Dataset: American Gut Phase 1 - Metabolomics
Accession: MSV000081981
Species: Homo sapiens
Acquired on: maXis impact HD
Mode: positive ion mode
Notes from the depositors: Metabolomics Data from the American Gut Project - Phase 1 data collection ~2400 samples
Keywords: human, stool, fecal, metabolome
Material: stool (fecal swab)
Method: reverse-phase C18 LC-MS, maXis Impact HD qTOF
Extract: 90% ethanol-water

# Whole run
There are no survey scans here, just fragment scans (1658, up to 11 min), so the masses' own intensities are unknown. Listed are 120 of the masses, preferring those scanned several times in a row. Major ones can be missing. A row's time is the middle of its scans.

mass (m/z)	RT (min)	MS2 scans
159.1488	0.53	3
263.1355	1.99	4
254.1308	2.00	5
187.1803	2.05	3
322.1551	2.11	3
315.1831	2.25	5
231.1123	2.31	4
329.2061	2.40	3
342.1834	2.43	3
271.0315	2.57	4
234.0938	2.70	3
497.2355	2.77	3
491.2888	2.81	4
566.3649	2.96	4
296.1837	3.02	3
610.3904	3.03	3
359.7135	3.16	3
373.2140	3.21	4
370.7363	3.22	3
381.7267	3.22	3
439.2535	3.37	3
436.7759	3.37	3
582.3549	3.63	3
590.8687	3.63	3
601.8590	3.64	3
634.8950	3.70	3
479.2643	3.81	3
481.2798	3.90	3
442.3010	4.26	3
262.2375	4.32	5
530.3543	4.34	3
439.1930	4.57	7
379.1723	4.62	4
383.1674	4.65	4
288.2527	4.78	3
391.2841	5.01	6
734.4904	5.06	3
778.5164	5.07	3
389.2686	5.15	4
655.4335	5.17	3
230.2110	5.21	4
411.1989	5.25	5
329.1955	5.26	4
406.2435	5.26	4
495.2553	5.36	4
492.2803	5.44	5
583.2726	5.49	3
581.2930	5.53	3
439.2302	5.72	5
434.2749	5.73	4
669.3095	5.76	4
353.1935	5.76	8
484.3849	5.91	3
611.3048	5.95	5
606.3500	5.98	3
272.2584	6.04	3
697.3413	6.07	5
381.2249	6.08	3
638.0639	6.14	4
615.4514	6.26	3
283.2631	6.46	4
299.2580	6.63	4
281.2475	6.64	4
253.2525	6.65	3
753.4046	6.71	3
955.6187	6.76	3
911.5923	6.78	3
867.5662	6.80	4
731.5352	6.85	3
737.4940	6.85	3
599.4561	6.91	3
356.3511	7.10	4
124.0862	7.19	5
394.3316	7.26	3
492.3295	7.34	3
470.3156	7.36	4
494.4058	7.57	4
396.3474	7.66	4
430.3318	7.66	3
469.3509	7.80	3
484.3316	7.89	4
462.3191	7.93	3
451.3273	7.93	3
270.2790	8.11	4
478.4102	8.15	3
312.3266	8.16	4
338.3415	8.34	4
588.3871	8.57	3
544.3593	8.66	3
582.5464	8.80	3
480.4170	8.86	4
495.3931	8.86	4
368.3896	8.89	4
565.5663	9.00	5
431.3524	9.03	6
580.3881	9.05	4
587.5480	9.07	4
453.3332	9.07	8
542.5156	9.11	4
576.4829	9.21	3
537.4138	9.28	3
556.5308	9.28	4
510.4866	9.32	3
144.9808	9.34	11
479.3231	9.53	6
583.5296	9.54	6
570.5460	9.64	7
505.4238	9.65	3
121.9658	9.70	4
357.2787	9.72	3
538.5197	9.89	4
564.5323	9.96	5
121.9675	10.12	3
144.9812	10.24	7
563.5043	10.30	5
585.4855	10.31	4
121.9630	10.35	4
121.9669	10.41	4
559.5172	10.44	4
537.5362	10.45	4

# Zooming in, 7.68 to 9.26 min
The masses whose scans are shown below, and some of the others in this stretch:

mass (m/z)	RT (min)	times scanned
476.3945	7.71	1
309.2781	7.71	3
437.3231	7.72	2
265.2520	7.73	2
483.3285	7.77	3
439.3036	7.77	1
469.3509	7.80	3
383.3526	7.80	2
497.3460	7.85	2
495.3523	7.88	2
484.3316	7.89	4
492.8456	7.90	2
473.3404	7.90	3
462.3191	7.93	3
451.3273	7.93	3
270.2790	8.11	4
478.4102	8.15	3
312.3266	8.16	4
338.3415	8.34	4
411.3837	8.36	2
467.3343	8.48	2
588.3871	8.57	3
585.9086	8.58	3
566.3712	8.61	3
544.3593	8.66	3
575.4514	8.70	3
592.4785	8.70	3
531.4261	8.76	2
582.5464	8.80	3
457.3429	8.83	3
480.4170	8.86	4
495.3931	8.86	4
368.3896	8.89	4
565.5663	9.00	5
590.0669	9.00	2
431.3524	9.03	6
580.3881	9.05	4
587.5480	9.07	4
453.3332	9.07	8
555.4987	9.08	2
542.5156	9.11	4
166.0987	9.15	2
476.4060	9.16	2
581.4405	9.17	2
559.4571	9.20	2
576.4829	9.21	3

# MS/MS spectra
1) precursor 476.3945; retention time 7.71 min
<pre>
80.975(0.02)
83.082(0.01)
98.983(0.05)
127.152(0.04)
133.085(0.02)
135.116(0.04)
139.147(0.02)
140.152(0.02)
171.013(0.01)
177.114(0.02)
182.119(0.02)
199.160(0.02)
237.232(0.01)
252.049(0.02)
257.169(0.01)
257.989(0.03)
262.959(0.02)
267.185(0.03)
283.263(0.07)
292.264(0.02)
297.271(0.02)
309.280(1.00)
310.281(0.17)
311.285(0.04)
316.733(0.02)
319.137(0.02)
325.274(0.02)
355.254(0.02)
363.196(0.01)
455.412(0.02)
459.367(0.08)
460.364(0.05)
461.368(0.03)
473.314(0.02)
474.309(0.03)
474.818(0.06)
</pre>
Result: Ion formula C26H54NO6+; adduct and structure open. Some main peaks are unassigned, so the spectrum may be mixed.

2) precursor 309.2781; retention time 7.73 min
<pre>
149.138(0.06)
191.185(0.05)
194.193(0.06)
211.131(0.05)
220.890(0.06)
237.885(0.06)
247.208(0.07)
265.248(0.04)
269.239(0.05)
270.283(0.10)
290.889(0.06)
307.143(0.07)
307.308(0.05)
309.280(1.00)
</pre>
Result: Tentative composition C20H37O2+. A better scan would help confirm this.

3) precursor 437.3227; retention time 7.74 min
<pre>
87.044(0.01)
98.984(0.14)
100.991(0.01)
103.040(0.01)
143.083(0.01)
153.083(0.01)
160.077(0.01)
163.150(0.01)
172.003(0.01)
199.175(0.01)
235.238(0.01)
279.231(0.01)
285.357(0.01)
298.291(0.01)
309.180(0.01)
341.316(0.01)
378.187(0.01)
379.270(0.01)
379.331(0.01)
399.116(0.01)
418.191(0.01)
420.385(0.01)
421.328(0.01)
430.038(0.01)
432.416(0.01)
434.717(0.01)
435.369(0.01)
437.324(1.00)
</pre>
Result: Tentative composition C24H46NaO5+. This ion alone may not settle the call. Confidence 0.62.
Peak assignments: 87.044 C4H7O2+ | 279.231 C18H31O2+ | 437.324 precursor

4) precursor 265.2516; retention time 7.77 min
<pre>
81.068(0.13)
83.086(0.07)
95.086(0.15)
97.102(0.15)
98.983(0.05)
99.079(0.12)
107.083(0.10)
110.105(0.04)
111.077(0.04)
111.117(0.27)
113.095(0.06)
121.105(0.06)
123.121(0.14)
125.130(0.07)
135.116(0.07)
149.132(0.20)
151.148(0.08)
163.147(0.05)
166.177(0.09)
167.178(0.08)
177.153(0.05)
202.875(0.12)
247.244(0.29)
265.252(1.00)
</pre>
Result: Ion formula C18H33O+; adduct and structure open. A better scan would help confirm this.

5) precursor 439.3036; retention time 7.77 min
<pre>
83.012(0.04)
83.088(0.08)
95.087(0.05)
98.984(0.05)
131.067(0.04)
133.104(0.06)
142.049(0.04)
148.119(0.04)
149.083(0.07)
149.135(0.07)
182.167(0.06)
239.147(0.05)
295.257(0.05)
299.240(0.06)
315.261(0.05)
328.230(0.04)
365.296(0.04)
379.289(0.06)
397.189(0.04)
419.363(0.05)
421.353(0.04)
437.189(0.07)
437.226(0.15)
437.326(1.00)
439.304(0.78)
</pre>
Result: Tentative composition C23H44NaO6+. This ion alone may not settle the call. Some main peaks are unassigned, so the spectrum may be mixed.

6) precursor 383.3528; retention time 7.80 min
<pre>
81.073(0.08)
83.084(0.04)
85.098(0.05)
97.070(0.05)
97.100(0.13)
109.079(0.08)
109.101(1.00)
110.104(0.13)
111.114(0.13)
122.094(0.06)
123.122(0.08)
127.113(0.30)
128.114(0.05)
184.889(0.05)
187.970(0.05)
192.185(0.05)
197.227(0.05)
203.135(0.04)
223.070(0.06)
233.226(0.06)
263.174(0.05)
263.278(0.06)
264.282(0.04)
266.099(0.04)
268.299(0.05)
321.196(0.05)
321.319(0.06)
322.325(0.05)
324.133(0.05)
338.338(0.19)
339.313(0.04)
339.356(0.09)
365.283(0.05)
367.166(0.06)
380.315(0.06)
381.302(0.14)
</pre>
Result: Ion formula C24H47O3+; adduct and structure open.

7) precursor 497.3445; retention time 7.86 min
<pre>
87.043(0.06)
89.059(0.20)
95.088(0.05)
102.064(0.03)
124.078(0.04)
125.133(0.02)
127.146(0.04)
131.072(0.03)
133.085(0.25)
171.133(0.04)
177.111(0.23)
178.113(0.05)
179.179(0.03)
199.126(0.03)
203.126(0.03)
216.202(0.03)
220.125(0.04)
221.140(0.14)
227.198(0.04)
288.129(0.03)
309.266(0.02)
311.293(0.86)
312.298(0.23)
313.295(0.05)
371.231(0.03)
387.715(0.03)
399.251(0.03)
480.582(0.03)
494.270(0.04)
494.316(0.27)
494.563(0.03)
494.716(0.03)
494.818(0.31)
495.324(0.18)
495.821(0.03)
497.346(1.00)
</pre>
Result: Tentative composition C28H49O7+. A better scan would help confirm this. Confidence 0.70.
Peak assignments: 87.043 C4H7O2+ | 311.293 C20H39O2+ | 497.346 precursor

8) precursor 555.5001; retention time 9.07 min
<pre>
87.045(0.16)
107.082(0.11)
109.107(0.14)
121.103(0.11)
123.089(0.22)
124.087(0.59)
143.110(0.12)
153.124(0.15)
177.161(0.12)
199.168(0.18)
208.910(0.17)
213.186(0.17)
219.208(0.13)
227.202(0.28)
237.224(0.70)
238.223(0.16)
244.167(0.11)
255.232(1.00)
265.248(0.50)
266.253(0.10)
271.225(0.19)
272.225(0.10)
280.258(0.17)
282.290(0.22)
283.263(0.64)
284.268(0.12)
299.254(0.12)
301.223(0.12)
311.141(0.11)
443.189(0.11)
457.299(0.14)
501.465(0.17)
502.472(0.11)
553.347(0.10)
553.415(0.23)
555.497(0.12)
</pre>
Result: Tentative composition C34H67O5+.

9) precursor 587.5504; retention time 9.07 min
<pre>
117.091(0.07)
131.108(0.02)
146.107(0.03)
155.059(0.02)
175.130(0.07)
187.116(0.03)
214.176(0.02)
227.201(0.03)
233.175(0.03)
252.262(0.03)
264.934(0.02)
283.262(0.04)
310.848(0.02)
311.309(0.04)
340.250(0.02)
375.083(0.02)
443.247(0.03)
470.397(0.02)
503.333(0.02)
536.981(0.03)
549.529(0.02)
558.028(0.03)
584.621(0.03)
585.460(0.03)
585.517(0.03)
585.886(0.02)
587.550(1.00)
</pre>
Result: Ion formula C36H72N2NaO2+; adduct and structure open. This ion alone may not settle the call.

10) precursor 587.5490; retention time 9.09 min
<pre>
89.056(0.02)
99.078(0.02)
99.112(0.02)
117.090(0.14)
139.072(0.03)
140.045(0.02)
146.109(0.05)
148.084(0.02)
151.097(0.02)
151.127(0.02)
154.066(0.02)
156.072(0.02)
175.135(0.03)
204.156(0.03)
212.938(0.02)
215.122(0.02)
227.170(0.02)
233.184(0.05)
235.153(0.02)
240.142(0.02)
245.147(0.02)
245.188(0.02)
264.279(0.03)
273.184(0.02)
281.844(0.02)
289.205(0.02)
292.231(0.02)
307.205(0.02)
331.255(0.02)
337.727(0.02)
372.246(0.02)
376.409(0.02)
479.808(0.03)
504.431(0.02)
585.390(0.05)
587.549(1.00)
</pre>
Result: Ion formula C36H72N2NaO2+; adduct and structure open. This ion alone may not settle the call.

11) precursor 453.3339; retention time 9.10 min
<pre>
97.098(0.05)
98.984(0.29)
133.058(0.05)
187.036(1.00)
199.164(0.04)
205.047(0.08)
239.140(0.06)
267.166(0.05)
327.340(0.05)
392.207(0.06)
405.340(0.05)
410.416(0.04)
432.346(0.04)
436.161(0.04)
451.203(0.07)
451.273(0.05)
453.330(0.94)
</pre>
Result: Formula candidates: C23H50O6P+ 0.24. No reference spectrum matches.

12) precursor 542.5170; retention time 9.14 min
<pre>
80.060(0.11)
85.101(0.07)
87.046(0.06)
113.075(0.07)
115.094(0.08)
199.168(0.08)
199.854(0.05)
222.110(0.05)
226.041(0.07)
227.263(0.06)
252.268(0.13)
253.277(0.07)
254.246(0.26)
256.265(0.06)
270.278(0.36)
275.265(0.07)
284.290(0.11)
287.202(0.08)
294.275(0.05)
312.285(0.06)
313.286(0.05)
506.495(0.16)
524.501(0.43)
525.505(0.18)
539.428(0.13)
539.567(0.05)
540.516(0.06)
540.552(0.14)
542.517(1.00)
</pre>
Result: Tentative composition C33H68NO4+.

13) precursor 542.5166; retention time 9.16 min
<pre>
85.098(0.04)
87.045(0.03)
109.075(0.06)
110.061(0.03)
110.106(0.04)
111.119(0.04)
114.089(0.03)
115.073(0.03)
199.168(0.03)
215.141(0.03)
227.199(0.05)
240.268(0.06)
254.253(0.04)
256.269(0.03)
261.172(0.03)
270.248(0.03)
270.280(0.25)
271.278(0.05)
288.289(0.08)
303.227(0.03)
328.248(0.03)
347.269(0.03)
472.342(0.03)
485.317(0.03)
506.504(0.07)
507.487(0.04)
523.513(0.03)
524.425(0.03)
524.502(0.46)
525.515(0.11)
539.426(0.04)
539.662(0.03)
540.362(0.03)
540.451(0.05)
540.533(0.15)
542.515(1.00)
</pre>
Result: A weak lead: Cer 33:0;O3, C33H67NO4, [M+H]+. Confidence 0.57.
Peak assignments: 87.045 C4H7O2+ | 110.061 C6H8NO+ | 199.168 C12H23O2+ | 227.199 C14H27O2+ | 240.268 C16H34N+ | 270.280 C17H36NO+ | 288.289 C17H38NO2+ | 524.502 C33H66NO3+ | 542.515 precursor

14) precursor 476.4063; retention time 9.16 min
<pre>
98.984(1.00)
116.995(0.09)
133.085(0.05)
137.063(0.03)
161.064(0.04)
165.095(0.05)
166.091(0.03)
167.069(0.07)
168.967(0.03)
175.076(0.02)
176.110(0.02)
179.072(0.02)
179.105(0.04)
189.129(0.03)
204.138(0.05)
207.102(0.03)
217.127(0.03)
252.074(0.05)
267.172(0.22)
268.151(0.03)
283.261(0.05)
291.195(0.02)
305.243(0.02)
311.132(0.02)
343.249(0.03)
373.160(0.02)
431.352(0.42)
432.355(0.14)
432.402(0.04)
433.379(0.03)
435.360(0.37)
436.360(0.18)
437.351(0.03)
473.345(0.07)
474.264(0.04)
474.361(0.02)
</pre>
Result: Tentative composition C30H54NO3+. A better scan would help confirm this. Some main peaks are unassigned, so the spectrum may be mixed.

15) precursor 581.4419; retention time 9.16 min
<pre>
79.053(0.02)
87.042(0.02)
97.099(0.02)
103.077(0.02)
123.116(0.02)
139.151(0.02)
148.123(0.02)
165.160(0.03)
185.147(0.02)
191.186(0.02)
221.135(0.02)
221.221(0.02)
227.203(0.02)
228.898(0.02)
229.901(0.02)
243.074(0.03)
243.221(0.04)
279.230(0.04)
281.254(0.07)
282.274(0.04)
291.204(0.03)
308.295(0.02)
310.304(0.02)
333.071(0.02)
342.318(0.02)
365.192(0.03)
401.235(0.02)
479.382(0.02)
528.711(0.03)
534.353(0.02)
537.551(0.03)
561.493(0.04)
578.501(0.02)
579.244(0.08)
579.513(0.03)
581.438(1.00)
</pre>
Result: Tentative composition C32H62NaO7+. This ion alone may not settle the call.

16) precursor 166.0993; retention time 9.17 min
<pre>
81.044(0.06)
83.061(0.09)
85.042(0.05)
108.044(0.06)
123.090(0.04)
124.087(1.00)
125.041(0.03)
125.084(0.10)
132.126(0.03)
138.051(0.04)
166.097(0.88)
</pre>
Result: Ion C8H12N3O+, likely [M+H]+ of C8H11N3O; structure open. Confidence 0.80.
Candidates for C8H11N3O [M+H]+, with the chance of each: CC(=O)Nc1ccc(C)c(N)n1 (in silico), p=0.08 | N-(2,4-diaminophenyl)acetamide, CC(=O)Nc1ccc(N)cc1N, p=0.08 | CC(=O)Nc1nc(N)ccc1C (in silico), p=0.04 | CC(=O)Nc1cc(C)cc(N)n1 (in silico), p=0.04 | not listed, p=0.76
Peak assignments: 81.044 C4H5N2+ | 108.044 C6H6NO+ | 123.090 C7H11N2+ | 124.087 C6H10N3+ | 166.097 precursor

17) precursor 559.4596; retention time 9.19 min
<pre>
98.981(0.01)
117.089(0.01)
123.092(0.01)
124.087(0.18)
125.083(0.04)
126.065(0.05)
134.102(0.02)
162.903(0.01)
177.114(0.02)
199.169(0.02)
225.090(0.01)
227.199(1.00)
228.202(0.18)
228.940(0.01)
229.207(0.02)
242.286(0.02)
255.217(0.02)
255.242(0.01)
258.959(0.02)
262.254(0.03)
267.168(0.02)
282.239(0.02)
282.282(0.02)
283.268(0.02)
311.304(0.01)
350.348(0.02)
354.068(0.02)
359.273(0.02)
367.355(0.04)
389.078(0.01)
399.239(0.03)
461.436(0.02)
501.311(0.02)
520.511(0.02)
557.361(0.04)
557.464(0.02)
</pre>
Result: Ion C32H63O7+, likely [M+H]+ of C32H62O7; structure open. A better scan would help confirm this. Confidence 0.82.
Candidates, with the chance of each: CCCCCCCCCCCC(=O)OCCOCCOCCOCCOC(=O)CCCCCCCCCCC as [M+H]+, p=0.41 | CCCCCCCCCCCC(=O)OCCOCCOCCOCCOCCOCCOCCCCCCCC as [M+H-H2O]+, p=0.06 | not listed, p=0.53
Peak assignments: 227.199 C14H27O2+

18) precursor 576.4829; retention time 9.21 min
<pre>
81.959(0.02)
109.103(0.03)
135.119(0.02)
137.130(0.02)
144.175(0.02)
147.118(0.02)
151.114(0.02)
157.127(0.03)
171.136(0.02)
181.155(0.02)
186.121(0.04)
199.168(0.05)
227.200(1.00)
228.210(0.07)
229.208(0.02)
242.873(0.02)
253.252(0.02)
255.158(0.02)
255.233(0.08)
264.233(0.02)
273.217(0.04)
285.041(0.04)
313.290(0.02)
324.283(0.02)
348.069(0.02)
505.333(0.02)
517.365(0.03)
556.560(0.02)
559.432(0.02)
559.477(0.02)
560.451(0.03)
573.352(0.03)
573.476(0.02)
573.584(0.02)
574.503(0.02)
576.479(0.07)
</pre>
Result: Appears at about the same time as scan 17, and together they fit one molecule, C32H62O7, as [M+H]+ there and [M+NH4]+ here. The ion is then C32H66NO7+.
Peak assignments: 199.168 C12H23O2+ | 227.200 C14H27O2+ | 255.233 C16H31O2+ | 576.479 precursor

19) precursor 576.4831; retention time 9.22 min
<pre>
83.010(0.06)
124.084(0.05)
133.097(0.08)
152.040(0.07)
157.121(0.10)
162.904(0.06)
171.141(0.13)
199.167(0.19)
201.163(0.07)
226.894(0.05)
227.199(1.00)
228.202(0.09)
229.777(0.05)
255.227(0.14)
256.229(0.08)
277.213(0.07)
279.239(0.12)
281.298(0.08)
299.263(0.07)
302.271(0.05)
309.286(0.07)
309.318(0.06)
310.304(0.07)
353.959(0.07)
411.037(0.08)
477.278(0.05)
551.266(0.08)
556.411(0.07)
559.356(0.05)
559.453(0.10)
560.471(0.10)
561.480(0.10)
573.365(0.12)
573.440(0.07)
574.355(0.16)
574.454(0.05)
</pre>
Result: Elutes with scan 17, and together they fit one molecule, C32H62O7, as [M+H]+ there and [M+NH4]+ here. That would make the ion C32H66NO7+.
Candidates for C32H62O7 [M+NH4]+, with the chance of each: CCCCCCCCCCCC(=O)OCCOCCOCCOCCOC(=O)CCCCCCCCCCC, p=0.24 | not listed, p=0.76
Peak assignments: 157.121 C9H17O2+ | 201.163 C15H21+ | 227.199 C14H27O2+ | 559.453 C32H63O7+

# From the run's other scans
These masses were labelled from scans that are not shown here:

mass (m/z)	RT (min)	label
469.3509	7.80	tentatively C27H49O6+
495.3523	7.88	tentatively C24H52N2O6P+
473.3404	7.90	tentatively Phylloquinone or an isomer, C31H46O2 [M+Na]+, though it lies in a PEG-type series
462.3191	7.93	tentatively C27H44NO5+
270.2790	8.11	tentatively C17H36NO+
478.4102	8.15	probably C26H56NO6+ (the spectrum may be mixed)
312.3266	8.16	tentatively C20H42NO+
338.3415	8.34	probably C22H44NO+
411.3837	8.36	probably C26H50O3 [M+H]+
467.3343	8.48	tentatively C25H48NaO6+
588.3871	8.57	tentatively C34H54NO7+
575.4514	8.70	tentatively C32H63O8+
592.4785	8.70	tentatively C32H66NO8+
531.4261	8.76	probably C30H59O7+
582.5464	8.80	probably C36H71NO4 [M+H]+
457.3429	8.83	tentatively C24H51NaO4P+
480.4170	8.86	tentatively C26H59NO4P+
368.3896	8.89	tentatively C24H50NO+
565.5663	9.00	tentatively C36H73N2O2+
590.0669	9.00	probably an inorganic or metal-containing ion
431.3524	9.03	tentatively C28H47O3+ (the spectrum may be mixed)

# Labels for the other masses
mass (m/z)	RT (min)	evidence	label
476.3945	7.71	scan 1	probably C26H54NO6+ (the spectrum may be mixed)
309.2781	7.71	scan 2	tentatively C20H37O2+
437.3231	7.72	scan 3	tentatively C24H46NaO5+
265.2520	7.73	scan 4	probably C18H33O+
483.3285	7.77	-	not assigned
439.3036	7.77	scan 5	tentatively C23H44NaO6+ (the spectrum may be mixed)
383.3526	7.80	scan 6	probably C24H47O3+
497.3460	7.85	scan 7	tentatively C28H49O7+
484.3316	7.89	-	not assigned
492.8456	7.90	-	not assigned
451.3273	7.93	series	likely a PEG-type polymer or detergent, in a series 44.026 Da apart in neutral mass
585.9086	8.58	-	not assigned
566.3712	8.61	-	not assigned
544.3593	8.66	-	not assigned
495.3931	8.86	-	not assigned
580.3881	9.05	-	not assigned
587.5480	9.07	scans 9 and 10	probably C36H72N2NaO2+
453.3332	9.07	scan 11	not assigned
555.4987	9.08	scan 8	tentatively C34H67O5+
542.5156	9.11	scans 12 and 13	tentatively Cer 33:0;O3, C33H67NO4 [M+H]+
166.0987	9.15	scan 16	probably C8H11N3O [M+H]+
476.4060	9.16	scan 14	tentatively C30H54NO3+ (the spectrum may be mixed)
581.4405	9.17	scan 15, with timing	probably [M+Na]+ of the molecule that gives 559.4571 (C32H62O7)
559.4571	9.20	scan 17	probably C32H62O7 [M+H]+
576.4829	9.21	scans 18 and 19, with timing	probably [M+NH4]+ of the molecule that gives 559.4571 (C32H62O7)

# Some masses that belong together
- At 9.20 min, 3 masses probably come from one molecule, C32H62O7: 559.4571 [M+H]+, 581.4405 [M+Na]+ and 576.4829 [M+NH4]+.